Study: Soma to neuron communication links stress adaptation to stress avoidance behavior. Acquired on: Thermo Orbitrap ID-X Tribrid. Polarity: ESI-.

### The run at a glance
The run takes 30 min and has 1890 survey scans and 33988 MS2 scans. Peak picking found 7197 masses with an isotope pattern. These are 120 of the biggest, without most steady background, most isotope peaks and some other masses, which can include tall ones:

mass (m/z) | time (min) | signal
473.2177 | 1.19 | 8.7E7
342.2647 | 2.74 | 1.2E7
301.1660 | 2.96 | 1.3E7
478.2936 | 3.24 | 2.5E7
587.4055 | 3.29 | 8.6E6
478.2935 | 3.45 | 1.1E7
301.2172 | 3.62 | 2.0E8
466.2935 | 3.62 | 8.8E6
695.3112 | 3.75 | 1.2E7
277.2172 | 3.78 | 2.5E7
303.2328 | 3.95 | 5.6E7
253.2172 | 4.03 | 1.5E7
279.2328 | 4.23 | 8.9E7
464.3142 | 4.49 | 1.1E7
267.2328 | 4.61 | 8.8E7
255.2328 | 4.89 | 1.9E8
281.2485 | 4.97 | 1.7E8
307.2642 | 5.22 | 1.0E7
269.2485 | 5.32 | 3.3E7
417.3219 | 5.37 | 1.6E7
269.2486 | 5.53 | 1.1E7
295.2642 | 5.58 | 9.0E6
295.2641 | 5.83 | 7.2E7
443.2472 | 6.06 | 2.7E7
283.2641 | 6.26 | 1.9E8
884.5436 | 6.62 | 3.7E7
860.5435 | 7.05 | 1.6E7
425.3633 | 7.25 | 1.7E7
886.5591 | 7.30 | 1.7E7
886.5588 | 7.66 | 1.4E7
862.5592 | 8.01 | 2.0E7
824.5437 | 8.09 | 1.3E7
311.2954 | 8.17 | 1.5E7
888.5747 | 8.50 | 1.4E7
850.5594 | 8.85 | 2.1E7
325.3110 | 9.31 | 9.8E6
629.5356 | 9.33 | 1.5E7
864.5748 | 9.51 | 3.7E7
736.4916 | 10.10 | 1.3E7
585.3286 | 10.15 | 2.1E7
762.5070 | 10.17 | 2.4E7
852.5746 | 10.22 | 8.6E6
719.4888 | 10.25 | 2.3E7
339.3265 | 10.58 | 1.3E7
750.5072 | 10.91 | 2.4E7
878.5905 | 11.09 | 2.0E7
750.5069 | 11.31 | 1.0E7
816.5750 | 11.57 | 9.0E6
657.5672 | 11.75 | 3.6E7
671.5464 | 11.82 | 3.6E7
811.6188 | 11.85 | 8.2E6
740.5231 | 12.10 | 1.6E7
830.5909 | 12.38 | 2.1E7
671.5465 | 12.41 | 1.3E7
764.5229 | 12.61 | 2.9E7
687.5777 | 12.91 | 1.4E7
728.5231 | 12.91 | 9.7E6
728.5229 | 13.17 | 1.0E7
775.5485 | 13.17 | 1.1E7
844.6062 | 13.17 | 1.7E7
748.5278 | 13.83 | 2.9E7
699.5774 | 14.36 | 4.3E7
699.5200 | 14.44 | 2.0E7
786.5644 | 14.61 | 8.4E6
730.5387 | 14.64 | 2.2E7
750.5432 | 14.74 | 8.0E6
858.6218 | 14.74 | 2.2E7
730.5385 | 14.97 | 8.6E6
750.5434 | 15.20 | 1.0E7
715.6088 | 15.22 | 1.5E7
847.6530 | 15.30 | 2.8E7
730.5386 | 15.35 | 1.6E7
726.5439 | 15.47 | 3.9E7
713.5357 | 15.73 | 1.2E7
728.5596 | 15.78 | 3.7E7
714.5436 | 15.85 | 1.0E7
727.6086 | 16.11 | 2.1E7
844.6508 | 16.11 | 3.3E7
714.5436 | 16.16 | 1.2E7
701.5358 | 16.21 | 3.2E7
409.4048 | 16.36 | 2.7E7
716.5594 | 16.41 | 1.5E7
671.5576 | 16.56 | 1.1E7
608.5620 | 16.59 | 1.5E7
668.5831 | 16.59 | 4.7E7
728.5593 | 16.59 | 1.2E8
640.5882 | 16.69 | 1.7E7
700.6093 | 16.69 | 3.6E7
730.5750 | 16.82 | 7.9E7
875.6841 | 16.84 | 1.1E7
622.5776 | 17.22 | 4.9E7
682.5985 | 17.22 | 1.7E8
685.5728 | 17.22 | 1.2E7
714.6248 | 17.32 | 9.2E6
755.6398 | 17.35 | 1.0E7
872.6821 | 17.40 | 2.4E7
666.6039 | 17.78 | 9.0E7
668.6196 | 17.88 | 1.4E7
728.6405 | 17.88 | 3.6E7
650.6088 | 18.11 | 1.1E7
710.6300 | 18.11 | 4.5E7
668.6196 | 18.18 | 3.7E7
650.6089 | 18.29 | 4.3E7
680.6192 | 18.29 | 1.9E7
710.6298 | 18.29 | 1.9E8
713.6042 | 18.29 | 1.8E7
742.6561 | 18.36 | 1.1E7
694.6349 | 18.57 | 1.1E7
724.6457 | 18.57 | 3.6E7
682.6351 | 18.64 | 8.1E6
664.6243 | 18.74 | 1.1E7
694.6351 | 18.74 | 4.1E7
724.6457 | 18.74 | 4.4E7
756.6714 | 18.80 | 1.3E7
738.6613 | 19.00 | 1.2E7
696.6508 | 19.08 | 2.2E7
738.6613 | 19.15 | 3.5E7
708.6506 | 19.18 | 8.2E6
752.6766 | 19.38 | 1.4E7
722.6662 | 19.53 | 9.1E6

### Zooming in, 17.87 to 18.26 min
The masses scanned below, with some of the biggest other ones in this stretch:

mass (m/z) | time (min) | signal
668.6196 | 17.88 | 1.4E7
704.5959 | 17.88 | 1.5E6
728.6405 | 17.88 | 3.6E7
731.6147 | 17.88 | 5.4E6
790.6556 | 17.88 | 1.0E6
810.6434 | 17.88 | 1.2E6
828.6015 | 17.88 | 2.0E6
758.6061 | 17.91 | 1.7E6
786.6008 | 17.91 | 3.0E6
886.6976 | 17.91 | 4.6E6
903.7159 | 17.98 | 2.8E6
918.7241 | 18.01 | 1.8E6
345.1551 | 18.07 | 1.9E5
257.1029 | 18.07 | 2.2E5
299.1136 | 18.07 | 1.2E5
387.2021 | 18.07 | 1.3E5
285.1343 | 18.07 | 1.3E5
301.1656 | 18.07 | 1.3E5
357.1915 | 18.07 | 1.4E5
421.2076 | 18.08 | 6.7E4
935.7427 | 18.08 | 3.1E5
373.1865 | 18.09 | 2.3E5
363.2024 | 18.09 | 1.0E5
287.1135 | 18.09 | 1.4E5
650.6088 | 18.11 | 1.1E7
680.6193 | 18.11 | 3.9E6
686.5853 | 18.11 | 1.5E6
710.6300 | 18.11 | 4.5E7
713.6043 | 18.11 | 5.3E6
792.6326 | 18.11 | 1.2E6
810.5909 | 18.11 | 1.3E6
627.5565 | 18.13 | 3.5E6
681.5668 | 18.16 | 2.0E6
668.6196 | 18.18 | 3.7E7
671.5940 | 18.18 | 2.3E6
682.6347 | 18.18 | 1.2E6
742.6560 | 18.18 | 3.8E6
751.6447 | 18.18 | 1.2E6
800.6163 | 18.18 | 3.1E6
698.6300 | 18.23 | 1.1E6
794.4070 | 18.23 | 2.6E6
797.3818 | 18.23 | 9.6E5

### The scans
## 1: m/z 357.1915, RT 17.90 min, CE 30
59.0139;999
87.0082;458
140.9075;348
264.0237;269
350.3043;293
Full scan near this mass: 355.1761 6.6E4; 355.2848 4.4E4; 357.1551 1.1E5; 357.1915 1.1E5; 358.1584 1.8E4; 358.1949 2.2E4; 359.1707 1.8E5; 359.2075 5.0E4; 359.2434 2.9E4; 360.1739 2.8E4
The ion is C18H29O7-. (p = 0.94).
Assigned peaks: 59.0139 C2H3O2- | 87.0082 C3H3O3-

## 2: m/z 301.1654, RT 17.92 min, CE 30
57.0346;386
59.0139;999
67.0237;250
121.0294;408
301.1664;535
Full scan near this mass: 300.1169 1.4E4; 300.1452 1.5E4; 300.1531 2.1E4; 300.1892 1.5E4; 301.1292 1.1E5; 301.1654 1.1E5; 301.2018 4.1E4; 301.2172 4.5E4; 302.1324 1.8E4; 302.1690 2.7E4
The ion is C15H25O6-. (p = 0.93).
Assigned peaks: 57.0346 C3H5O- | 59.0139 C2H3O2- | 121.0294 C7H5O2- | 301.1664 precursor

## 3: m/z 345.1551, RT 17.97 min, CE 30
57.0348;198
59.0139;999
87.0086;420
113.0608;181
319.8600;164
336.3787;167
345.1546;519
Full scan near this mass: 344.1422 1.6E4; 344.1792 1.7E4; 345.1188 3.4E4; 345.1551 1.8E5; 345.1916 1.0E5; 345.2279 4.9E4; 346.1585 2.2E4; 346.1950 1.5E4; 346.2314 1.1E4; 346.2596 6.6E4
The ion is C16H25O8-. (p = 0.97).
Assigned peaks: 57.0348 C3H5O- | 59.0139 C2H3O2- | 87.0086 C3H3O3- | 113.0608 C6H9O2- | 345.1546 precursor

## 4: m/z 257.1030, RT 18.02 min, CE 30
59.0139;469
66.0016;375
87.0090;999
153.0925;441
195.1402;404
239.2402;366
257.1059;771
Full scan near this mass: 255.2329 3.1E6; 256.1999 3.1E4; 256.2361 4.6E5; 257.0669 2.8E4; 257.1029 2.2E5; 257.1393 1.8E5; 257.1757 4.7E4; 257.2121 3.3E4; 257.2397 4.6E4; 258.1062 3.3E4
Best ion formula, uncertain: C12H17O6-. (p = 0.60) The spectrum may be mixed.
Assigned peaks: 59.0139 C2H3O2- (C10H14O4 lost) | 87.0090 C3H3O3- (C9H14O3 lost) | 153.0925 C9H13O2- (C3H4O4 lost) | 257.1059 precursor

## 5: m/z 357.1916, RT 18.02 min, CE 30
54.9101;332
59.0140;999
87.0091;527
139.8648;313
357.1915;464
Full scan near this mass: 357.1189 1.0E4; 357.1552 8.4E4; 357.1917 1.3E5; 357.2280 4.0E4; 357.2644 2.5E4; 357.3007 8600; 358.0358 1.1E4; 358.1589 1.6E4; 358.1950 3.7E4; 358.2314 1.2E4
The ion is C18H29O7-. This scan alone may not settle the call. (p = 0.94) The spectrum may be mixed.
Assigned peaks: 59.0140 C2H3O2- | 87.0091 C3H3O3- | 357.1915 precursor

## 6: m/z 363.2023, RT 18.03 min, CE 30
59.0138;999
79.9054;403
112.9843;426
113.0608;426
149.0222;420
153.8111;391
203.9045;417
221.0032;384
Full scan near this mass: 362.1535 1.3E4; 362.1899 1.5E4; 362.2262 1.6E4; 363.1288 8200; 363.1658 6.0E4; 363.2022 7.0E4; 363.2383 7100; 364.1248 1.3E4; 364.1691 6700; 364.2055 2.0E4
The ion is C17H31O8-. This scan alone may not settle the call. Some main peaks are unassigned, so the spectrum may be mixed. The spectrum may be mixed.

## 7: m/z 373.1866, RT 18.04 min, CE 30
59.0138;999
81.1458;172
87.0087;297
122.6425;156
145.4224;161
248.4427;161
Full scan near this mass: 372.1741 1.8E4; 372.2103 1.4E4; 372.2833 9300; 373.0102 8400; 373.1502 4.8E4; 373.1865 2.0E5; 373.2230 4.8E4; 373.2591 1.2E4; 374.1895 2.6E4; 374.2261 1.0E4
The ion is C18H29O8-. (p = 0.99).
Assigned peaks: 59.0138 C2H3O2- | 87.0087 C3H3O3-

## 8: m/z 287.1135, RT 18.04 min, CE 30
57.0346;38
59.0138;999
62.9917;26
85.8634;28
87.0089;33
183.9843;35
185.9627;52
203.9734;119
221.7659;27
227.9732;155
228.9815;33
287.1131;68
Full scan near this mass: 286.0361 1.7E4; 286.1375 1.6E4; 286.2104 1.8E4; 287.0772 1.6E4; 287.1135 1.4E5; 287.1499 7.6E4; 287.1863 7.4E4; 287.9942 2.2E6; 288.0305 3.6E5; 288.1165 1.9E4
Best ion formula, uncertain: C13H19O7-. (p = 0.56) The spectrum may be mixed.
Assigned peaks: 59.0138 C2H3O2- | 287.1131 precursor

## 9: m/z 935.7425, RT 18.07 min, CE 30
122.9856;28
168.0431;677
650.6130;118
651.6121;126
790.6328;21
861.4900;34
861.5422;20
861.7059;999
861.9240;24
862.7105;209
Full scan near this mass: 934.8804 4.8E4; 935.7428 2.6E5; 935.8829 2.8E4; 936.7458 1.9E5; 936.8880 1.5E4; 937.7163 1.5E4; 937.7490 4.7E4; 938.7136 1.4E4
Best ion formula, uncertain: C51H104N2O10P-. (p = 0.71).
Assigned peaks: 168.0431 C4H11NO4P- | 861.7059 C48H98N2O8P- (C3H6O2 lost)

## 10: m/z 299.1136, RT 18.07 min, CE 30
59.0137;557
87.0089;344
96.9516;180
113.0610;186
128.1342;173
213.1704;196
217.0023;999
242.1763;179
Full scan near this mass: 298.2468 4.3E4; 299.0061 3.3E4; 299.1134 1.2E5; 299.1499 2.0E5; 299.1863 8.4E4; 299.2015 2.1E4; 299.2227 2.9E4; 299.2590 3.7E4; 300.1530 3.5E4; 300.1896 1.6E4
Best ion formula, uncertain: C14H19O7-. This scan alone may not settle the call. The spectrum may be mixed.

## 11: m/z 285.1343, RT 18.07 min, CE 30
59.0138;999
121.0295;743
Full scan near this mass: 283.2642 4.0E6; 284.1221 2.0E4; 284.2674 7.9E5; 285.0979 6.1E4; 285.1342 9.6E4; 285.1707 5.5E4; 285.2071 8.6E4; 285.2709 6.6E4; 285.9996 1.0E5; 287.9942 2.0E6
The ion is C14H21O6-. This scan alone may not settle the call. (p = 0.96) The spectrum may be mixed.
Assigned peaks: 59.0138 C2H3O2- | 121.0295 C7H5O2- (C7H16O4 lost)

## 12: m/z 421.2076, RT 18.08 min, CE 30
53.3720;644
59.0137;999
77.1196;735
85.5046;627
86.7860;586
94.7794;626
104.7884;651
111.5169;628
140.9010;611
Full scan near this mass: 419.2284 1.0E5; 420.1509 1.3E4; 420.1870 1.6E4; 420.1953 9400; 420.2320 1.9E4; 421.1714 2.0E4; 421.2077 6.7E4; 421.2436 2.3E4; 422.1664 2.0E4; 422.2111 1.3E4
The ion is C19H33O10-. This scan alone may not settle the call. Some main peaks are unassigned, so the spectrum may be mixed.

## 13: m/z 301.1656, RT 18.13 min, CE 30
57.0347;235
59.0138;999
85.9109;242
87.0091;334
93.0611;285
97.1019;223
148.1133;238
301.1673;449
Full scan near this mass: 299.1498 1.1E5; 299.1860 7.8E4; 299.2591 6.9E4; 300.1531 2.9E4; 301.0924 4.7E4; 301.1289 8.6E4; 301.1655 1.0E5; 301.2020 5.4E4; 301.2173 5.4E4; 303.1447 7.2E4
Best ion formula, uncertain: C15H25O6-. (p = 0.82) The spectrum may be mixed.
Assigned peaks: 57.0347 C3H5O- | 59.0138 C2H3O2- | 87.0091 C3H3O3- | 97.1019 C7H13- | 301.1673 precursor

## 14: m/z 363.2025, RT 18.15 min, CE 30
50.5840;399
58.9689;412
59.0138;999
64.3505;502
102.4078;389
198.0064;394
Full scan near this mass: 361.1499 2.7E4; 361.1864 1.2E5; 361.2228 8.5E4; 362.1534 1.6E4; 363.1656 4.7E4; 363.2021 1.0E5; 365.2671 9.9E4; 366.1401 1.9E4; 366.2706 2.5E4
The ion is C17H31O8-. This scan alone may not settle the call. Some main peaks are unassigned, so the spectrum may be mixed.

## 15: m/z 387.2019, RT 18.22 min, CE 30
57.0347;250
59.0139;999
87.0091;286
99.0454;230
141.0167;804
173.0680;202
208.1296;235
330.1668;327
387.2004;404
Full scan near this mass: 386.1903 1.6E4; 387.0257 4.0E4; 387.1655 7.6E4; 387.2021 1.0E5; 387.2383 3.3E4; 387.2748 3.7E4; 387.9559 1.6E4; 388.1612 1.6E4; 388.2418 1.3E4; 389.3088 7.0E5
Best ion formula, uncertain: C19H31O8-. (p = 0.53) The spectrum may be mixed.
Assigned peaks: 57.0347 C3H5O- | 59.0139 C2H3O2- | 87.0091 C3H3O3- | 99.0454 C5H7O2- | 387.2004 precursor

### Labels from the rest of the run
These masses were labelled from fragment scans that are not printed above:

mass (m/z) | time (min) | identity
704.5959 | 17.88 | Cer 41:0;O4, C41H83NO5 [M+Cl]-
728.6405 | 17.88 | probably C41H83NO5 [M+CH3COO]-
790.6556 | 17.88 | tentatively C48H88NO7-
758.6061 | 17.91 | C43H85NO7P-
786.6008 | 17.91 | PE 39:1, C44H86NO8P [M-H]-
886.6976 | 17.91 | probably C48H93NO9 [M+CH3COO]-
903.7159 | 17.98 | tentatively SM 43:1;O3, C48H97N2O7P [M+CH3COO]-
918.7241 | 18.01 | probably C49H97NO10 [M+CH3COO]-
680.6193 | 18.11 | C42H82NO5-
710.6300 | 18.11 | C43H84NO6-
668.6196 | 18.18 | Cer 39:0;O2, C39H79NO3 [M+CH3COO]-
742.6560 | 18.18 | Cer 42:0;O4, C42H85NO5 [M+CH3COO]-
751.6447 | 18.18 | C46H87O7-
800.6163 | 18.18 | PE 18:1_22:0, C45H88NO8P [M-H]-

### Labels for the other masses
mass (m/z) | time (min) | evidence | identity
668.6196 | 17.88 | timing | probably [M-H]- of the molecule that gives 704.5959 (Cer 41:0;O4)
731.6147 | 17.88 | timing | probably [M+NO3]- of the molecule that gives 704.5959 (Cer 41:0;O4)
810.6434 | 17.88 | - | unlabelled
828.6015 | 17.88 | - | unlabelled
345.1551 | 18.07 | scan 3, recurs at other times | C16H25O8- (perhaps background, or a peak's tail)
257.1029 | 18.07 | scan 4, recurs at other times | tentatively C12H17O6- (the spectrum may be mixed) (perhaps background, or a peak's tail)
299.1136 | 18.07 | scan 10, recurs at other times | tentatively C14H19O7- (the spectrum may be mixed) (perhaps background, or a peak's tail)
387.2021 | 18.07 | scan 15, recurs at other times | tentatively C19H31O8- (the spectrum may be mixed) (perhaps background, or a peak's tail)
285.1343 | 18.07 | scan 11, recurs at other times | probably C14H21O6- (the spectrum may be mixed) (perhaps background, or a peak's tail)
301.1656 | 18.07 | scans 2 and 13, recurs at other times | C15H25O6- (perhaps background, or a peak's tail)
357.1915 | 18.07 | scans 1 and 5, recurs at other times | C18H29O7- (perhaps background, or a peak's tail)
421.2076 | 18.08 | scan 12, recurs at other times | probably C19H33O10- (the spectrum may be mixed) (perhaps background, or a peak's tail)
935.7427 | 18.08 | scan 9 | tentatively C51H104N2O10P-
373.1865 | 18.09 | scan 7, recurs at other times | C18H29O8- (perhaps background, or a peak's tail)
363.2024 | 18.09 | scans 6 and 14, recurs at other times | probably C17H31O8- (the spectrum may be mixed) (perhaps background, or a peak's tail)
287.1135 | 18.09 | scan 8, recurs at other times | tentatively C13H19O7- (the spectrum may be mixed) (perhaps background, or a peak's tail)
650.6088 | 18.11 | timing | probably [M-H]- of the molecule that gives 710.6300 (C41H81NO4)
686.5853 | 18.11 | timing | probably [M+Cl]- of the molecule that gives 710.6300 (C41H81NO4)
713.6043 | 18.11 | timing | probably [M+NO3]- of the molecule that gives 710.6300 (C41H81NO4)
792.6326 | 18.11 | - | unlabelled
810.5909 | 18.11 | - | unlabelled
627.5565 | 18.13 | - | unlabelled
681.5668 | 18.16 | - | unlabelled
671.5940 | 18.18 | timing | probably [M+NO3]- of the molecule that gives 668.6196 (Cer 39:0;O2)
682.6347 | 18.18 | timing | probably [M-H]- of the molecule that gives 742.6560 (Cer 42:0;O4)
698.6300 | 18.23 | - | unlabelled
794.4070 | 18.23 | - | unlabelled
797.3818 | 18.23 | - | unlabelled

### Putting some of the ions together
- At 17.88 min, 3 masses probably come from one molecule, Cer 41:0;O4 (C41H83NO5): 704.5959 [M+Cl]-, 668.6196 [M-H]- and 731.6147 [M+NO3]-.
- At 18.11 min, 4 masses probably come from one molecule, C41H81NO4: 710.6300 [M+CH3COO]-, 650.6088 [M-H]-, 686.5853 [M+Cl]- and 713.6043 [M+NO3]-.
- At 18.18 min, 2 masses probably come from one molecule, Cer 39:0;O2 (C39H79NO3): 668.6196 [M+CH3COO]- and 671.5940 [M+NO3]-.
- At 18.18 min, 2 masses probably come from one molecule, Cer 42:0;O4 (C42H85NO5): 742.6560 [M+CH3COO]- and 682.6347 [M-H]-.